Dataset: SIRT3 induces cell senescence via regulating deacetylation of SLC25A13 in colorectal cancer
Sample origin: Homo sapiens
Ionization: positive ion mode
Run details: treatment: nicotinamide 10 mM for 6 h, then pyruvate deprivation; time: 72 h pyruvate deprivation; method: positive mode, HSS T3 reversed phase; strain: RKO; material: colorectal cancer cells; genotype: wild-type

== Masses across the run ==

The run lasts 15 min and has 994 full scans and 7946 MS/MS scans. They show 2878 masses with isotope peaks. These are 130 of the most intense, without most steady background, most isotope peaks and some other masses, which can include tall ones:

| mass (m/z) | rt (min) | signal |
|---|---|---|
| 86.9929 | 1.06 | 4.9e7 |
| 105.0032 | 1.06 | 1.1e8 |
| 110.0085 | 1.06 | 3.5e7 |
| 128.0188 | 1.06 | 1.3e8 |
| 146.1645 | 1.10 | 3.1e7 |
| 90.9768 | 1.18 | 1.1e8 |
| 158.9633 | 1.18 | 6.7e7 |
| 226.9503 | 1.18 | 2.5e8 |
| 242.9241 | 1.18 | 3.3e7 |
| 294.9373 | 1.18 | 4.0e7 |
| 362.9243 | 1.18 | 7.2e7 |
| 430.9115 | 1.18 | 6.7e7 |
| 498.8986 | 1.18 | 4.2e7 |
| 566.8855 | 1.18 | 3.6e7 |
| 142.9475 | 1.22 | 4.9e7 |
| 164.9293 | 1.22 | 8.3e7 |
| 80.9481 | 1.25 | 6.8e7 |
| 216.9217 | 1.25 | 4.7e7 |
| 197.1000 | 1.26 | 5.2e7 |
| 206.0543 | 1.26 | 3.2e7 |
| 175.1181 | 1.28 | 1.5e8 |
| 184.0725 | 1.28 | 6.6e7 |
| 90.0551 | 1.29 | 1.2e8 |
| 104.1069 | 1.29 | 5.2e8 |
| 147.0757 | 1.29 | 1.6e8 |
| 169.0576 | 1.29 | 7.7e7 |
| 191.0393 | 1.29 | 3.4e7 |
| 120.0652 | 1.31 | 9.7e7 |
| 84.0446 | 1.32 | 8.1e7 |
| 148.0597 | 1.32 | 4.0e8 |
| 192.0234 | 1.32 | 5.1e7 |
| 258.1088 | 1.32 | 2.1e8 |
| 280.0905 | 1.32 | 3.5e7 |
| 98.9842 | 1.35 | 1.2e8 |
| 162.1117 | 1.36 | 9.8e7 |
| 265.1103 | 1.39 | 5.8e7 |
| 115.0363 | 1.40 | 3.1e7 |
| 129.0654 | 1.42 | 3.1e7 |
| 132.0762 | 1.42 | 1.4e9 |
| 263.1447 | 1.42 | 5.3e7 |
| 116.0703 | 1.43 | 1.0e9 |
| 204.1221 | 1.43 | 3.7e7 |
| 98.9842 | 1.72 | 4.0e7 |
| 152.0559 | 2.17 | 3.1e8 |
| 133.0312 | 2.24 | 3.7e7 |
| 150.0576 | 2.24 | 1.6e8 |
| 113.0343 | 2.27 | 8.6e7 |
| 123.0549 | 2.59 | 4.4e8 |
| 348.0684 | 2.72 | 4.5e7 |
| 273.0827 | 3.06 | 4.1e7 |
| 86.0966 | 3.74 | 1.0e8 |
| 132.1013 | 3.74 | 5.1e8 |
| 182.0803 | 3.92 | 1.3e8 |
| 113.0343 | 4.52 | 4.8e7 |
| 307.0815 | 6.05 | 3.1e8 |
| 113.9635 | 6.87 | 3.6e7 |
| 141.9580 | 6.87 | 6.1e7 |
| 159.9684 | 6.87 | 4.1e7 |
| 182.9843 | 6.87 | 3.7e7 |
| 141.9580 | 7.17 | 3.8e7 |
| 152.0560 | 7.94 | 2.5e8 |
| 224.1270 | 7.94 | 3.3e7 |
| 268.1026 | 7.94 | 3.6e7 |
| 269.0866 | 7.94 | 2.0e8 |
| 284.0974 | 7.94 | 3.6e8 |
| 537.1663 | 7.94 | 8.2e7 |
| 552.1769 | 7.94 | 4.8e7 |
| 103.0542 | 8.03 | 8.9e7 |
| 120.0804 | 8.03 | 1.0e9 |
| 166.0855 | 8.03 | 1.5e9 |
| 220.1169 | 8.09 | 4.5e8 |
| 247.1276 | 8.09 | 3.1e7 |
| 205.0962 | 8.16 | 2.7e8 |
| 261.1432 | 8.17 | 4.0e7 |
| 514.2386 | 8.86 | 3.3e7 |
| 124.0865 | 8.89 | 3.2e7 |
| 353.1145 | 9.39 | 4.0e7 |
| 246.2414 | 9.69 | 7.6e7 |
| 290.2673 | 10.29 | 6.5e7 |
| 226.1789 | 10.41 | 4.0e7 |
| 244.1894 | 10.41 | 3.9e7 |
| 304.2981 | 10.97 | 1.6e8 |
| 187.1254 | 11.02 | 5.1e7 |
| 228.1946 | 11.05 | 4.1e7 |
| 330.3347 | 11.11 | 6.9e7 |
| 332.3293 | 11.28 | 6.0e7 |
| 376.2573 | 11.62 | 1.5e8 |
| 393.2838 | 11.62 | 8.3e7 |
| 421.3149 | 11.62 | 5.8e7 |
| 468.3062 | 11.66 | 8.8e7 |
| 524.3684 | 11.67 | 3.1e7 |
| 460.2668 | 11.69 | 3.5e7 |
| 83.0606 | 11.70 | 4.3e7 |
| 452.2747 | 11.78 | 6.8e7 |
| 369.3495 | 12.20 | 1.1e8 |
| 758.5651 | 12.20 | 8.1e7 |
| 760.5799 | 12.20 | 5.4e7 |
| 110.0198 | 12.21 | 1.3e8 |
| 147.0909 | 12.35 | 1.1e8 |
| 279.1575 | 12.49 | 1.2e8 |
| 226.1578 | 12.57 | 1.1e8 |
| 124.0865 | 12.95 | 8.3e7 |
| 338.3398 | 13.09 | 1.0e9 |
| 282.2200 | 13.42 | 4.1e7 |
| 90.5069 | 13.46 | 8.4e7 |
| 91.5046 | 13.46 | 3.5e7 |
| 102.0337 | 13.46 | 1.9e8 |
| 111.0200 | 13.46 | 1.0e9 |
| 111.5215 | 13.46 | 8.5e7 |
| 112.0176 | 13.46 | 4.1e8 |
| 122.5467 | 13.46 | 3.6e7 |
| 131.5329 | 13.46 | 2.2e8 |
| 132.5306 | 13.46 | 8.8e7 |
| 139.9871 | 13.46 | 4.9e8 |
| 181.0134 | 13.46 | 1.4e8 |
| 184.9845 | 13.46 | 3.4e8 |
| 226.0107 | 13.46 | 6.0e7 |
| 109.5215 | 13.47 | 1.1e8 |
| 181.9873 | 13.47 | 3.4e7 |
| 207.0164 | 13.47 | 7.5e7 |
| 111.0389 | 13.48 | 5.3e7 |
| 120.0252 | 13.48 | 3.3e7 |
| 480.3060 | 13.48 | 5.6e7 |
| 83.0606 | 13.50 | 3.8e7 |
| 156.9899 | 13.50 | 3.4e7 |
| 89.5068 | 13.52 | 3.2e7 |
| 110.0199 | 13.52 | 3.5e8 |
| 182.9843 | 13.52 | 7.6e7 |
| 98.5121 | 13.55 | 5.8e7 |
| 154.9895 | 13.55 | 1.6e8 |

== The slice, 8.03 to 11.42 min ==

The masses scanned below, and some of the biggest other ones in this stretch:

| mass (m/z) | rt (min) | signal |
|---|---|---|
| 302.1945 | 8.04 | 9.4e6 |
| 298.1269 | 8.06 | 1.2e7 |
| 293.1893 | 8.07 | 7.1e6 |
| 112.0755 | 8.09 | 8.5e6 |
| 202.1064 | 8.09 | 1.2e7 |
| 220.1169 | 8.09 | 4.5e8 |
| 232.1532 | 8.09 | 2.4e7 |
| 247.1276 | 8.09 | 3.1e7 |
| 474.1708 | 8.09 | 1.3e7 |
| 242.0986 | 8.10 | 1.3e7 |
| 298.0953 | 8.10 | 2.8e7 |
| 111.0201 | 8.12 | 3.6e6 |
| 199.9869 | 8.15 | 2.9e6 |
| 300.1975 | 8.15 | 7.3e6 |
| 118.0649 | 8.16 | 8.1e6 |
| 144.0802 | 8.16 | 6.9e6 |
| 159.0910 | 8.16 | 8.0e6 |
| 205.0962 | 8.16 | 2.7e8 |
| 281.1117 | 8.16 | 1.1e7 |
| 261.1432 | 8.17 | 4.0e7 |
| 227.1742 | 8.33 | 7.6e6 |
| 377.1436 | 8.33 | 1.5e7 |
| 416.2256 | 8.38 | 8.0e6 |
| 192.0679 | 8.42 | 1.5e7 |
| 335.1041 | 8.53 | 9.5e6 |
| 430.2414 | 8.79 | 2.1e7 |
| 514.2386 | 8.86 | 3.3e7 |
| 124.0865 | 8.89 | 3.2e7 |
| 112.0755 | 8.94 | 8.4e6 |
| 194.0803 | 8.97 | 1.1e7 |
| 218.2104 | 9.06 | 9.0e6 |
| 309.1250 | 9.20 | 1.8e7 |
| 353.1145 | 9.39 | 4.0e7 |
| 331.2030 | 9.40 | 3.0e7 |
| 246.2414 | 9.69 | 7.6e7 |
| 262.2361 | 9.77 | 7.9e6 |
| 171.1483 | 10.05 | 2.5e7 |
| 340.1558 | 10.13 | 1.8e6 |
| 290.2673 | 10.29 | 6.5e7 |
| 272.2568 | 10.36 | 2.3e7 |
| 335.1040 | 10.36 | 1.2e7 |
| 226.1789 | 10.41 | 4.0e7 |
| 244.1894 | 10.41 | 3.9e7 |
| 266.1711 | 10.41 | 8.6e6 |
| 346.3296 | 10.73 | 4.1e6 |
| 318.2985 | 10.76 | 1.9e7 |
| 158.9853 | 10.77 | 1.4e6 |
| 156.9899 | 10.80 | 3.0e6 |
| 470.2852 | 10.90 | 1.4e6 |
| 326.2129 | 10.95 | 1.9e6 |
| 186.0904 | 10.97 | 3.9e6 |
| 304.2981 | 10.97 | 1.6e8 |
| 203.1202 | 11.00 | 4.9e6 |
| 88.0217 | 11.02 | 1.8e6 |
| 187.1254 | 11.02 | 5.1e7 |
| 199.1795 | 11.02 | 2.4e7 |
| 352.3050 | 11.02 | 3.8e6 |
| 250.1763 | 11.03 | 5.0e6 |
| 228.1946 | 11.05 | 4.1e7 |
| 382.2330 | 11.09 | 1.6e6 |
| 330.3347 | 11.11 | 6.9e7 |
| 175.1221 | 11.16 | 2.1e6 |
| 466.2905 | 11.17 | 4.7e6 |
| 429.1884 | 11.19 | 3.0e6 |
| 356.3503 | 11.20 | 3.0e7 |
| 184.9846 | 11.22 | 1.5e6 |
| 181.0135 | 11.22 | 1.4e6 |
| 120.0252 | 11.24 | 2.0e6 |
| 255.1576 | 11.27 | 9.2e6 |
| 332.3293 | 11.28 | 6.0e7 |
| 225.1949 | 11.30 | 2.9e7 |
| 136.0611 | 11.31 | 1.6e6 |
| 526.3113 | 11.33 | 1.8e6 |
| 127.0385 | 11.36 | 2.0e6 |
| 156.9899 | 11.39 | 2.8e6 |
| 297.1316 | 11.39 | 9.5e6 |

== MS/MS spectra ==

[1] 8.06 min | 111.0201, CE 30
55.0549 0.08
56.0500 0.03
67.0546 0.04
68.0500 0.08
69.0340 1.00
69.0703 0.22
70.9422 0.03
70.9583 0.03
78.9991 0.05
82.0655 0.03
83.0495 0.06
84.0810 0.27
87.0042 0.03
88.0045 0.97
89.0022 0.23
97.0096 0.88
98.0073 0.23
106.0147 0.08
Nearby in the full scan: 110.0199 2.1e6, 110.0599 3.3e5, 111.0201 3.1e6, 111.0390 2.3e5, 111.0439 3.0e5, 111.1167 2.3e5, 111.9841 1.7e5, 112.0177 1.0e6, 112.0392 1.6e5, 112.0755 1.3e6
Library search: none. No confident formula.

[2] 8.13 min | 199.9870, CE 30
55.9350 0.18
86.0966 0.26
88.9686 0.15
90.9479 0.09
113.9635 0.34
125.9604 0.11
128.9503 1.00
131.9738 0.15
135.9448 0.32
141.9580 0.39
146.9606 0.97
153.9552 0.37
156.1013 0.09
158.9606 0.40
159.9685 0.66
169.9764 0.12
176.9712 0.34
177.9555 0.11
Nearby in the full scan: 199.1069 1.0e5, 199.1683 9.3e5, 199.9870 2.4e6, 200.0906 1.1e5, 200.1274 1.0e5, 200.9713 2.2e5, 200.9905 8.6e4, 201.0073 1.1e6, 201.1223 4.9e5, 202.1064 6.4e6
Reads as inorganic or metal-containing ion.

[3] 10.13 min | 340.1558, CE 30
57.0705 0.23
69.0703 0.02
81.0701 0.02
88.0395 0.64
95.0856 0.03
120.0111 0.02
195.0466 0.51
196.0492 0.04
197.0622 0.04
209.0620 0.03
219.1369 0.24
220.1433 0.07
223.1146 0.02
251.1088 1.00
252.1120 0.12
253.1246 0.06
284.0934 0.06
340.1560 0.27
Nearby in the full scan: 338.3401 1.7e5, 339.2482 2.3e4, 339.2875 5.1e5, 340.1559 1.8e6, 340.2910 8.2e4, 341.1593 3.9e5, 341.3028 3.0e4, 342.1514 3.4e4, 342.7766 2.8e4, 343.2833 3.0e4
Ion formula probably C17H26NO4S+. This spectrum alone may not be enough to confirm it.
Peak formulas, by exact mass: m/z 340.1560 precursor | m/z 253.1246 C14H21O2S+ (loss of C3H5NO2) | m/z 251.1088 C14H19O2S+ (loss of C3H7NO2) | m/z 219.1369 C14H19O2+ | m/z 195.0466 C10H11O2S+ | m/z 88.0395 C3H6NO2+ | m/z 57.0705 C4H9+

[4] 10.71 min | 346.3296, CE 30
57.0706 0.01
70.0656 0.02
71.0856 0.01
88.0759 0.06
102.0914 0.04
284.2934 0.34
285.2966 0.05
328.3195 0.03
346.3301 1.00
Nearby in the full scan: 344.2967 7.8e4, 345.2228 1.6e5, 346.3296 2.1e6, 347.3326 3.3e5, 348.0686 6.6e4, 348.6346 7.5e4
[M+H]+ of C20H43NO3; a weak lead is 2-[2-(2-hydroxyethoxy)ethyl-tetradecylamino]ethanol, CCCCCCCCCCCCCCN(CCO)CCOCCO or something close to it.
Peak formulas, by exact mass: m/z 346.3301 precursor | m/z 328.3195 C20H42NO2+ (loss of H2O) | m/z 284.2934 C18H38NO+ (loss of C2H6O2) | m/z 102.0914 C5H12NO+ | m/z 88.0759 C4H10NO+ | m/z 70.0656 C4H8N+

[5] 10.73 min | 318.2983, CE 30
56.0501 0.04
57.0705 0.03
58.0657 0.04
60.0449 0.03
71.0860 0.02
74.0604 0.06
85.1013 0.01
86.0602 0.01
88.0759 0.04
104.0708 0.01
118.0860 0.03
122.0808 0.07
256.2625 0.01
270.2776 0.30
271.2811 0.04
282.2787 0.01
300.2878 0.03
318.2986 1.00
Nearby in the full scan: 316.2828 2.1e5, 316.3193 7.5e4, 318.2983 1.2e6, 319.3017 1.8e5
Composition C18H40NO3+; not identified further.

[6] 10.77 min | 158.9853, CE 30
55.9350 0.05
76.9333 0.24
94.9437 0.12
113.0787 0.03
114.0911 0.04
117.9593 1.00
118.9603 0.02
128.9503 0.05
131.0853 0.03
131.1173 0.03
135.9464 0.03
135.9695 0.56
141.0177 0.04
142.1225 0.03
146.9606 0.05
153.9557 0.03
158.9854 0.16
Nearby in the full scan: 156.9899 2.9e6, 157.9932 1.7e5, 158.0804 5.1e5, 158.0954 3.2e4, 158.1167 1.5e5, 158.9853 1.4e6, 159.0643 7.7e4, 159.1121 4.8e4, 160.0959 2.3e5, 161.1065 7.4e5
Reads as inorganic or metal-containing ion.

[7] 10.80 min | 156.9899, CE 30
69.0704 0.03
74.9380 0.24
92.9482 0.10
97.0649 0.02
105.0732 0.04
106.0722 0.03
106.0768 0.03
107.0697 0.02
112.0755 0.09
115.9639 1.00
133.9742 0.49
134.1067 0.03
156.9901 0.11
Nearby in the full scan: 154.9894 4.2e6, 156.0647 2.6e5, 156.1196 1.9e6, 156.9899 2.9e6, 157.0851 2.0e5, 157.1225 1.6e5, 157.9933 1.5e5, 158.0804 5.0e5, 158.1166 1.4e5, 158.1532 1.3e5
Reads as inorganic or metal-containing ion.

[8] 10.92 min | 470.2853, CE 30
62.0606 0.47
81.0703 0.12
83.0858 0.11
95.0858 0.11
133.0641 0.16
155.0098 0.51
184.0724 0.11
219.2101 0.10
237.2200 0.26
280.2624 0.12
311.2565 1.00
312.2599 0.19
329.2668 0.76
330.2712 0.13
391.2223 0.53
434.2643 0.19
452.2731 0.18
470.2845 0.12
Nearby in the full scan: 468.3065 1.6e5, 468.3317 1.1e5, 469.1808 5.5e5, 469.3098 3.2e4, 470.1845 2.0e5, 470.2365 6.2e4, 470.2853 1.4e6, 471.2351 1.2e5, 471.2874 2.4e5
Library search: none. No confident formula. Neutral losses: C2H8NO4P to 329.2668. By mass alone: 133.0641 C9H9O+, 95.0858 C7H11+, 83.0858 C6H11+, 81.0703 C6H9+.

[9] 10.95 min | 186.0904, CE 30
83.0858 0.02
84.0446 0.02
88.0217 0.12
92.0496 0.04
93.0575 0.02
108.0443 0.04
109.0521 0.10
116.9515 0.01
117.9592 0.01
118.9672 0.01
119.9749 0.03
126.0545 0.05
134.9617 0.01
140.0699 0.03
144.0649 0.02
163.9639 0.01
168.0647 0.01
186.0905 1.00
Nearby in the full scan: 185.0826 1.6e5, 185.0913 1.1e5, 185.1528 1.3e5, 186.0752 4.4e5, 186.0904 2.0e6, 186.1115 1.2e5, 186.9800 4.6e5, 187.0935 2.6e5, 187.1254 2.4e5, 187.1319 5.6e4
Composition C12H12NO+; not identified further.

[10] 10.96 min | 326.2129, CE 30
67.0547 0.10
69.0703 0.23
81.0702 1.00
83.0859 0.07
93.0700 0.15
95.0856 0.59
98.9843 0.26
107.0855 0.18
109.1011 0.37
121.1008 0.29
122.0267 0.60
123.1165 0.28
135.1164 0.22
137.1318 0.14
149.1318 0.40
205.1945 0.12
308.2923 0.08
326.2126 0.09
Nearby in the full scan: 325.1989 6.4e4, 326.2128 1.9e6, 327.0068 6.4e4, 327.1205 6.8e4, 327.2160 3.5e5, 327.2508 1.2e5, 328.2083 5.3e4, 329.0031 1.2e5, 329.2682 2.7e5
Likely S-farnesylcysteine, CC(C)=CCCC(C)=CCCC(C)=CCSCC(N)C(=O)O (C18H31NO2S, [M+H]+). Likely class: Prenol lipids.
Peak formulas, by exact mass: m/z 326.2126 precursor | m/z 205.1945 C15H25+ | m/z 149.1318 C11H17+ | m/z 137.1318 C10H17+ | m/z 135.1164 C10H15+ | m/z 123.1165 C9H15+ | m/z 122.0267 C3H8NO2S+ | m/z 121.1008 C9H13+ | m/z 109.1011 C8H13+ | m/z 107.0855 C8H11+ | m/z 95.0856 C7H11+ | m/z 93.0700 C7H9+ | m/z 83.0859 C6H11+ | m/z 81.0702 C6H9+ | m/z 69.0703 C5H9+ | m/z 67.0547 C5H7+
Chance of each structure for C18H31NO2S [M+H]+: S-farnesylcysteine, CC(C)=CCCC(C)=CCCC(C)=CCSCC(N)C(=O)O (70%) | CC(C)=CCCC(C)=CCCC(C)=CCNC(CS)C(=O)O (8%) | something else (22%)

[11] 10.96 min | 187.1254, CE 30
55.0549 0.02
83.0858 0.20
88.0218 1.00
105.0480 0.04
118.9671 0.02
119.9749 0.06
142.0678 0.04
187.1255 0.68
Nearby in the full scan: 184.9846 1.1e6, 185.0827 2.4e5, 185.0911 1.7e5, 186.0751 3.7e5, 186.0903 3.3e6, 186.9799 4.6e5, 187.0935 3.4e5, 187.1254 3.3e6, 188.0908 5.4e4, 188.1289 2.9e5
Likely 3-cyclohexyl-1,1-dimethylthiourea, CN(C)C(=S)NC1CCCCC1 (C9H18N2S, [M+H]+). Likely class: Thioureas.
Peak formulas, by exact mass: m/z 187.1255 precursor | m/z 142.0678 C7H12NS+ (loss of C2H7N) | m/z 105.0480 C3H9N2S+ (loss of C6H10) | m/z 88.0218 C3H6NS+ (loss of C6H13N) | m/z 83.0858 C6H11+
Chance of each structure for C9H18N2S [M+H]+: 3-cyclohexyl-1,1-dimethylthiourea, CN(C)C(=S)NC1CCCCC1 (73%) | something else (27%)

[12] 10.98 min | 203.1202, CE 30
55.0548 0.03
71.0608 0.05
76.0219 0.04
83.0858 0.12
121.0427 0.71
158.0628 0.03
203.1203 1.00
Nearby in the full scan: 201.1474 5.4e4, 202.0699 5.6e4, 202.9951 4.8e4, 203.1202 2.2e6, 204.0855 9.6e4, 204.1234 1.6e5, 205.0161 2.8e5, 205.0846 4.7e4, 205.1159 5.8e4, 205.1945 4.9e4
C9H19N2OS+; most likely C9H18N2OS as [M+H]+. No structure assigned.
Peak formulas, by exact mass: m/z 203.1203 precursor | m/z 158.0628 C7H12NOS+ (loss of C2H7N) | m/z 121.0427 C3H9N2OS+ (loss of C6H10) | m/z 83.0858 C6H11+ | m/z 76.0219 C2H6NS+ | m/z 71.0608 C3H7N2+

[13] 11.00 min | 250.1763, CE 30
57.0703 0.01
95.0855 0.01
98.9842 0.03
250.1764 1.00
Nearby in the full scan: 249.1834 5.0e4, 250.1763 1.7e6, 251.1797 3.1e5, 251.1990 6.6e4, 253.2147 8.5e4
Composition C13H25NNaO2+; not identified further. This ion alone may not settle the call.

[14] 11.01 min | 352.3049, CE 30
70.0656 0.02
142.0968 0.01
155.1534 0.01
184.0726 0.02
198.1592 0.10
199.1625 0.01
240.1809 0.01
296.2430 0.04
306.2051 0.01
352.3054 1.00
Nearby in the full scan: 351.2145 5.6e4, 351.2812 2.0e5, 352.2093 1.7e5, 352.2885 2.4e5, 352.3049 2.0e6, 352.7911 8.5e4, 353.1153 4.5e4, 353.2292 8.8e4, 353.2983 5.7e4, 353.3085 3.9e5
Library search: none. Tentative formulas, best first: C19H38N5O+ 0.46. Neutral losses: C4H8 to 296.2430. By mass alone: 142.0968 C6H12N3O+.

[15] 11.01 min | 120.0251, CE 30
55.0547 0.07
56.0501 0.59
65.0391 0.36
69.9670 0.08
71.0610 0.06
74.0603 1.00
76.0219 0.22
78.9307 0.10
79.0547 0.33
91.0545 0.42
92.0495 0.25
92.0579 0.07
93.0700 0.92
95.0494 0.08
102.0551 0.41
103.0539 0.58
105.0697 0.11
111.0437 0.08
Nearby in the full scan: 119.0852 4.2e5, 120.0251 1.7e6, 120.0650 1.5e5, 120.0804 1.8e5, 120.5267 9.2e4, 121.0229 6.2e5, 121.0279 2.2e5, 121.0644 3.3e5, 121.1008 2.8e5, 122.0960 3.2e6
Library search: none. No confident formula. By mass alone: 55.0547 C4H7+.

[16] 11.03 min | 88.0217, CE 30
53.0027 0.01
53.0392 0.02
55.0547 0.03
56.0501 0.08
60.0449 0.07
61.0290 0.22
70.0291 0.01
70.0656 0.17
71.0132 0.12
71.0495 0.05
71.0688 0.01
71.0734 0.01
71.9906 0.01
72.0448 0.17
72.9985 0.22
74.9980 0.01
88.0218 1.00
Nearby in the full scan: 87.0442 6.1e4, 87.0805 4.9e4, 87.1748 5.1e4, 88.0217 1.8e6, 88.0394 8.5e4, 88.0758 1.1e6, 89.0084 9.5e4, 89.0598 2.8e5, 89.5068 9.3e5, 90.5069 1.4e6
Comes out with scan 11, which has this ion among its fragments, so it may be a piece broken off in the ion source. From this scan alone: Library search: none. No confident formula.

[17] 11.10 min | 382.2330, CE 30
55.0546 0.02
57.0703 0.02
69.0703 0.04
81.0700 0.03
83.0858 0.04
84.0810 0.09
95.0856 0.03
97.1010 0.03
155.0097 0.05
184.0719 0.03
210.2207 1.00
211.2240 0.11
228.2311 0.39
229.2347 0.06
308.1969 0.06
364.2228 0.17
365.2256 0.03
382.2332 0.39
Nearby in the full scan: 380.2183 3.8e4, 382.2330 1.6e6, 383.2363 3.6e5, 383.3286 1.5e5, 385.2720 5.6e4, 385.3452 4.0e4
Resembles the [M+H]+ spectrum of LPE O-16:1 (m/z 438.2979); the precursor differs by -C4H8. Ion C17H37NO6P+, neutral C17H36NO6P. Suggests C4H8 fewer (shorter chain). The link is tentative.
Peak formulas, by exact mass: m/z 382.2332 precursor | m/z 364.2228 C17H35NO5P+ (loss of H2O) | m/z 308.1969 C14H31NO4P+ (loss of C3H6O2) | m/z 228.2311 C14H30NO+ | m/z 210.2207 C14H28N+ | m/z 155.0097 C3H8O5P+ | m/z 97.1010 C7H13+ | m/z 95.0856 C7H11+ | m/z 84.0810 C5H10N+ | m/z 83.0858 C6H11+ | m/z 81.0700 C6H9+ | m/z 69.0703 C5H9+ | m/z 55.0546 C4H7+

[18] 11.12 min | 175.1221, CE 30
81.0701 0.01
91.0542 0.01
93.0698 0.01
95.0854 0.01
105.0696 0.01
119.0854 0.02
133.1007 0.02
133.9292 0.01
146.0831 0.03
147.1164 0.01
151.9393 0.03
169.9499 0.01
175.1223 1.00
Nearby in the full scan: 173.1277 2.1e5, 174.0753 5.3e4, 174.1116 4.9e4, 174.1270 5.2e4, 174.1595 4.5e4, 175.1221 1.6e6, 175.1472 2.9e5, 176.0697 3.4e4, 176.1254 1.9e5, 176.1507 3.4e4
Composition C11H15N2+; not identified further.
Peak formulas, by exact mass: m/z 175.1223 precursor | m/z 146.0831 C9H10N2+• | m/z 133.1007 C10H13+ (loss of CH2N2) | m/z 119.0854 C9H11+ (loss of C2H4N2) | m/z 105.0696 C8H9+ (loss of C3H6N2) | m/z 95.0854 C7H11+ (loss of C4H4N2) | m/z 93.0698 C7H9+ (loss of C4H6N2) | m/z 91.0542 C7H7+ (loss of C4H8N2) | m/z 81.0701 C6H9+ (loss of C5H6N2)

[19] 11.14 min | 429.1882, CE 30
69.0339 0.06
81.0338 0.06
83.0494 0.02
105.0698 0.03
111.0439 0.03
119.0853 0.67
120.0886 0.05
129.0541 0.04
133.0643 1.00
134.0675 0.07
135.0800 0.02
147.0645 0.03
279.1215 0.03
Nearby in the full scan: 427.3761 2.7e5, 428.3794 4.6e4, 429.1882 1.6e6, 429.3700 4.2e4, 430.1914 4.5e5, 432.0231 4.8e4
Ion formula probably C24H29O7+.
Peak formulas, by exact mass: m/z 133.0643 C9H9O+ | m/z 119.0853 C9H11+ | m/z 81.0338 C5H5O+ | m/z 69.0339 C4H5O+

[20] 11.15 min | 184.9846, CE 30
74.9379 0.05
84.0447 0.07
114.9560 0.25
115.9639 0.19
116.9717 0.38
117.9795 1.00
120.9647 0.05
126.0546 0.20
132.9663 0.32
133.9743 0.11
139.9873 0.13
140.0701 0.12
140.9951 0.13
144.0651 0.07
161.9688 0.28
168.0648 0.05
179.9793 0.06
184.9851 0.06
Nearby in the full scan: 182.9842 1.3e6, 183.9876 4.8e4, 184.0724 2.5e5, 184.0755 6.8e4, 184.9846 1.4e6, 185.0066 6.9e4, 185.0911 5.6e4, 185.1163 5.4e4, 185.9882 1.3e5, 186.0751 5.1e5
Reads as inorganic or metal-containing ion.

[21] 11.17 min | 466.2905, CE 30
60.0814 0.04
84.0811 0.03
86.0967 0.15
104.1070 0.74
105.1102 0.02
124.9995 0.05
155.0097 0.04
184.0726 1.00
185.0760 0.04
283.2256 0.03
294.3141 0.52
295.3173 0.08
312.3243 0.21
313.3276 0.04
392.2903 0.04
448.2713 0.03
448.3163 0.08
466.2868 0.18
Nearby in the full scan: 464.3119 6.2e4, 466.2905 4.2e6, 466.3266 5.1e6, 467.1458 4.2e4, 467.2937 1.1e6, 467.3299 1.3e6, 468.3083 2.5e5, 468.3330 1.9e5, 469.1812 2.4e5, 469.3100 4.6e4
C22H45NO7P+; most likely C22H44NO7P as [M+H]+. No structure assigned. The spectrum may be mixed.
Peak formulas, by exact mass: m/z 466.2868 precursor | m/z 294.3141 C20H40N+ | m/z 184.0726 C5H15NO4P+ | m/z 124.9995 C2H6O4P+ | m/z 104.1070 C5H14NO+ | m/z 86.0967 C5H12N+ | m/z 60.0814 C3H10N+

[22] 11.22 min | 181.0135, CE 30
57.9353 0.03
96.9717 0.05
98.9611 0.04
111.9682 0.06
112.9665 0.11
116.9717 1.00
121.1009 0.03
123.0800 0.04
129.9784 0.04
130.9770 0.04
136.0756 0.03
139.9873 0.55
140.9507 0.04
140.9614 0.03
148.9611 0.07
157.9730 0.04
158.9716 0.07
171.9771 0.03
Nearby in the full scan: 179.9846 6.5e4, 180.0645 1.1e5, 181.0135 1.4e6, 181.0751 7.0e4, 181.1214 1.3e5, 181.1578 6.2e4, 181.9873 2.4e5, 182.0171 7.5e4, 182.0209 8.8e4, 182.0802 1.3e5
Reads as inorganic or metal-containing ion.

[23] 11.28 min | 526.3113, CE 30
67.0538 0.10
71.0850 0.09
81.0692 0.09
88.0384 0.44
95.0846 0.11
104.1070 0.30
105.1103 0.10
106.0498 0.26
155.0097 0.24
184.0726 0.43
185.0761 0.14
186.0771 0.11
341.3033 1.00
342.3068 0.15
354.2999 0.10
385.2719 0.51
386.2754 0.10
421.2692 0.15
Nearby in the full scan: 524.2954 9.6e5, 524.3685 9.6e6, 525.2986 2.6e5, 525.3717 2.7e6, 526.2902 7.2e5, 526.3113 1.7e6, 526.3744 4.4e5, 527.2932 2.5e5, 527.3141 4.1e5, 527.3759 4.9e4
Tentatively the lipid LPS 18:0 (C24H48NO9P, [M+H]+). This scan alone may not settle the call.
Peak formulas, by exact mass: m/z 421.2692 C21H42O6P+ | m/z 385.2719 C18H42O6P+ | m/z 354.2999 C21H40NO3+ | m/z 341.3033 C21H41O3+ | m/z 184.0726 C5H15NO4P+ | m/z 155.0097 C3H8O5P+ | m/z 106.0498 C3H8NO3+ | m/z 104.1070 C5H14NO+ | m/z 95.0846 C7H11+ | m/z 88.0384 C3H6NO2+ | m/z 81.0692 C6H9+ | m/z 71.0850 C5H11+ | m/z 67.0538 C5H7+

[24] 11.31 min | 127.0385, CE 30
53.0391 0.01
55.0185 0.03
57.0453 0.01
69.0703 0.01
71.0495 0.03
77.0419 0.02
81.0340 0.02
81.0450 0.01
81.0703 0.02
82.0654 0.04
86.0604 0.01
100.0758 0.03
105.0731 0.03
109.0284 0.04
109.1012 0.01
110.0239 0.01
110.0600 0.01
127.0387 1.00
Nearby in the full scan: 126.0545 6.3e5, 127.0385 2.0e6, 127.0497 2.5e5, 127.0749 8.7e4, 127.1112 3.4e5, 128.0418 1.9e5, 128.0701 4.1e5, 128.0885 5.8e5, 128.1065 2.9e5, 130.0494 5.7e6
Ion formula probably C6H7O3+. This scan alone may not settle the call.

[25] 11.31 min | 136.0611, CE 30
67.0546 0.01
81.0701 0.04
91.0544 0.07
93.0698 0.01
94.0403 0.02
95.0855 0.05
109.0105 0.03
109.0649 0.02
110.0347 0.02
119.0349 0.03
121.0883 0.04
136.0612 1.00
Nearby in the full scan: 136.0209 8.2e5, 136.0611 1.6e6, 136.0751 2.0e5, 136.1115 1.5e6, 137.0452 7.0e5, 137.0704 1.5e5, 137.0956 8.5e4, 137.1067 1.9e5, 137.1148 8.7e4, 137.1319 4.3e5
Composition C5H6N5+; not identified further. The spectrum may be mixed.

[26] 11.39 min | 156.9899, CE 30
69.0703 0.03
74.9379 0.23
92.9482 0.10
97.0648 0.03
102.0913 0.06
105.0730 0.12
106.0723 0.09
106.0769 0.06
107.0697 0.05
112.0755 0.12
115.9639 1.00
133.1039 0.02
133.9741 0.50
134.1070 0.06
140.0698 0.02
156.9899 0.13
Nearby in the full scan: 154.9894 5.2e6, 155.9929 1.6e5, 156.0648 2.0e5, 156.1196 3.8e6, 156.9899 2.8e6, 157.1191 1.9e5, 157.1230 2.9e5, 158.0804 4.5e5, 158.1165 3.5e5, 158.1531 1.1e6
Reads as inorganic or metal-containing ion. This scan alone may not settle the call.

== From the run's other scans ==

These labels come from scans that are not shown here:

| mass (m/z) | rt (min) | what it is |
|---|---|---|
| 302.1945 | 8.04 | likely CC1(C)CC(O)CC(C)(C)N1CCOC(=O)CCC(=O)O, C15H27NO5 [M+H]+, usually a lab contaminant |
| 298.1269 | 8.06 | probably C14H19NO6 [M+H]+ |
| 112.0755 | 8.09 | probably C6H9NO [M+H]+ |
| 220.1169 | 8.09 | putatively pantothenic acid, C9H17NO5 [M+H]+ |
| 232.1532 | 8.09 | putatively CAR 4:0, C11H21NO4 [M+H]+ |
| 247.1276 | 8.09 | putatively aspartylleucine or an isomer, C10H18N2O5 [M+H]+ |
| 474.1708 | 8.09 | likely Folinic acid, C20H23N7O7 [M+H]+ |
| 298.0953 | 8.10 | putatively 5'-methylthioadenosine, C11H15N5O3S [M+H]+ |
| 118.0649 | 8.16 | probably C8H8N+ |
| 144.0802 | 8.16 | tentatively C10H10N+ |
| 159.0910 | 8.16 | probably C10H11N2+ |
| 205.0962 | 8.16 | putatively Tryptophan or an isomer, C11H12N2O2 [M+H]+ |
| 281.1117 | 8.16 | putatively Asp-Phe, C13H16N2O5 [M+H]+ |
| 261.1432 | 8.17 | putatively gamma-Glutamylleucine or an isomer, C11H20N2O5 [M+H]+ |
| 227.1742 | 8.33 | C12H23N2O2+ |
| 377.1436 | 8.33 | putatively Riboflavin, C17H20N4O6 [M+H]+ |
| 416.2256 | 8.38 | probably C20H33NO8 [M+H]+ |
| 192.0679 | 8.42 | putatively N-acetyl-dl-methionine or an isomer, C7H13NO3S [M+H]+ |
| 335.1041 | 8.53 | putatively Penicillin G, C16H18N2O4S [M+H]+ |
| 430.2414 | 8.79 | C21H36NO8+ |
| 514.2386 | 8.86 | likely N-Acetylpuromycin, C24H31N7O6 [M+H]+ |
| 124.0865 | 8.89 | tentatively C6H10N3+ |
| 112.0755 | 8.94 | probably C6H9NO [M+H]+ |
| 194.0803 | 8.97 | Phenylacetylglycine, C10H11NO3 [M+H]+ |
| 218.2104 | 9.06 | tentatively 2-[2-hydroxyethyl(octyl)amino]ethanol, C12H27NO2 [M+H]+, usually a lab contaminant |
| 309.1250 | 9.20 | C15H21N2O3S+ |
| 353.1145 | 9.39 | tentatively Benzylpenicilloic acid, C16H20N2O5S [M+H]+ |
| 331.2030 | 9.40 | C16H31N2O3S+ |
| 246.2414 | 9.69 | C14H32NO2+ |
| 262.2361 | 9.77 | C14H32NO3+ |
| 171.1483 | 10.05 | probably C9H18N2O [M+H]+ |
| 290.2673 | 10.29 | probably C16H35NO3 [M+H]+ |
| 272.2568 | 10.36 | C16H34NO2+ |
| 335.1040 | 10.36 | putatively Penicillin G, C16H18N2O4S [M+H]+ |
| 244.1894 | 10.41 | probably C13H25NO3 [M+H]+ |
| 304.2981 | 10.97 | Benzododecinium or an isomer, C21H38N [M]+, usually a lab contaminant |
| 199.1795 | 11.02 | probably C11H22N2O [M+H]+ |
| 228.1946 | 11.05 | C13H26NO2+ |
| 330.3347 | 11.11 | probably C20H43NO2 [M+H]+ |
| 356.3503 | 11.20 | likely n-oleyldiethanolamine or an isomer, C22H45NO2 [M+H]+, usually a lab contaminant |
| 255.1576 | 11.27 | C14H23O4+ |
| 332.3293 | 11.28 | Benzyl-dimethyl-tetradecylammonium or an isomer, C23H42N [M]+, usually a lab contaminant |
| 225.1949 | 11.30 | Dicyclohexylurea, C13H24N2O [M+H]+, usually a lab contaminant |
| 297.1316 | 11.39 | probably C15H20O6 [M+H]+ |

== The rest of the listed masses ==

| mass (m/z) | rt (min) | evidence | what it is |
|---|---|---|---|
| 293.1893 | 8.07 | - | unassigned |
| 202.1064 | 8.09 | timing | probably [M+H-H2O]+ of the molecule that gives 220.1169 (putatively pantothenic acid) |
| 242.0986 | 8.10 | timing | probably [M+Na]+ of the molecule that gives 220.1169 (putatively pantothenic acid) |
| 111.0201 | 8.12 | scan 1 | unassigned |
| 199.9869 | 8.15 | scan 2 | probably an inorganic or metal-containing ion |
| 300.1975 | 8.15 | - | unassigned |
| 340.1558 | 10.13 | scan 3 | tentatively C17H26NO4S+ |
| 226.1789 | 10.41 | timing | probably [M+H-H2O]+ of the molecule that gives 244.1894 (C13H25NO3) |
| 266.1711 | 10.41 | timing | probably [M+Na]+ of the molecule that gives 244.1894 (C13H25NO3) |
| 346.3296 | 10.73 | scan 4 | tentatively 2-[2-(2-hydroxyethoxy)ethyl-tetradecylamino]ethanol or an isomer, C20H43NO3 [M+H]+, usually a lab contaminant |
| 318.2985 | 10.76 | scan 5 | probably C18H40NO3+ |
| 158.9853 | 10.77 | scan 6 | probably an inorganic or metal-containing ion |
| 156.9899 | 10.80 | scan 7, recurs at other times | probably an inorganic or metal-containing ion (perhaps background, or a peak's tail) |
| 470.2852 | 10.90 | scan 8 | unassigned |
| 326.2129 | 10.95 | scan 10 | likely S-farnesylcysteine, C18H31NO2S [M+H]+ |
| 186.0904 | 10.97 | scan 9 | probably C12H12NO+ |
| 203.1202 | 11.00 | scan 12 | probably C9H18N2OS [M+H]+ |
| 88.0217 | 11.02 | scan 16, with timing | probably an in-source fragment of the molecule that gives 187.1254 (likely 3-cyclohexyl-1,1-dimethylthiourea) |
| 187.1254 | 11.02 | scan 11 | likely 3-cyclohexyl-1,1-dimethylthiourea, C9H18N2S [M+H]+ |
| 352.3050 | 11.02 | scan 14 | unassigned |
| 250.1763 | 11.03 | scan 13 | probably C13H25NNaO2+ |
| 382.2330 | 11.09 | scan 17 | probably C17H36NO6P [M+H]+ |
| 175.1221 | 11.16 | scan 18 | C11H15N2+ |
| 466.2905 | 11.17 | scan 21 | probably C22H44NO7P [M+H]+ (the spectrum may be mixed) |
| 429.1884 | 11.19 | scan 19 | tentatively C24H29O7+ |
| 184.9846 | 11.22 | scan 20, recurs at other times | probably an inorganic or metal-containing ion (perhaps background, or a peak's tail) |
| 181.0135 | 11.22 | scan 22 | probably an inorganic or metal-containing ion |
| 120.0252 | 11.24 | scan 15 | unassigned |
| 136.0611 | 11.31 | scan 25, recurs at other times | probably C5H6N5+ (the spectrum may be mixed) (perhaps background, or a peak's tail) |
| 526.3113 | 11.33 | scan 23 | tentatively LPS 18:0, C24H48NO9P [M+H]+ |
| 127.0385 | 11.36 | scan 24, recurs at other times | tentatively C6H7O3+ (perhaps background, or a peak's tail) |
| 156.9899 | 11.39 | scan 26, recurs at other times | probably an inorganic or metal-containing ion (perhaps background, or a peak's tail) |

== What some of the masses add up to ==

- At 8.09 min, 3 masses probably come from one molecule, putatively pantothenic acid (C9H17NO5): 220.1169 [M+H]+, 242.0986 [M+Na]+ and 202.1064 [M+H-H2O]+.
- At 10.41 min, 3 masses probably come from one molecule, C13H25NO3: 244.1894 [M+H]+, 266.1711 [M+Na]+ and 226.1789 [M+H-H2O]+.
- At 11.02 min, 2 masses probably come from one molecule, likely 3-cyclohexyl-1,1-dimethylthiourea (C9H18N2S): 187.1254 [M+H]+ and 88.0217 fragment.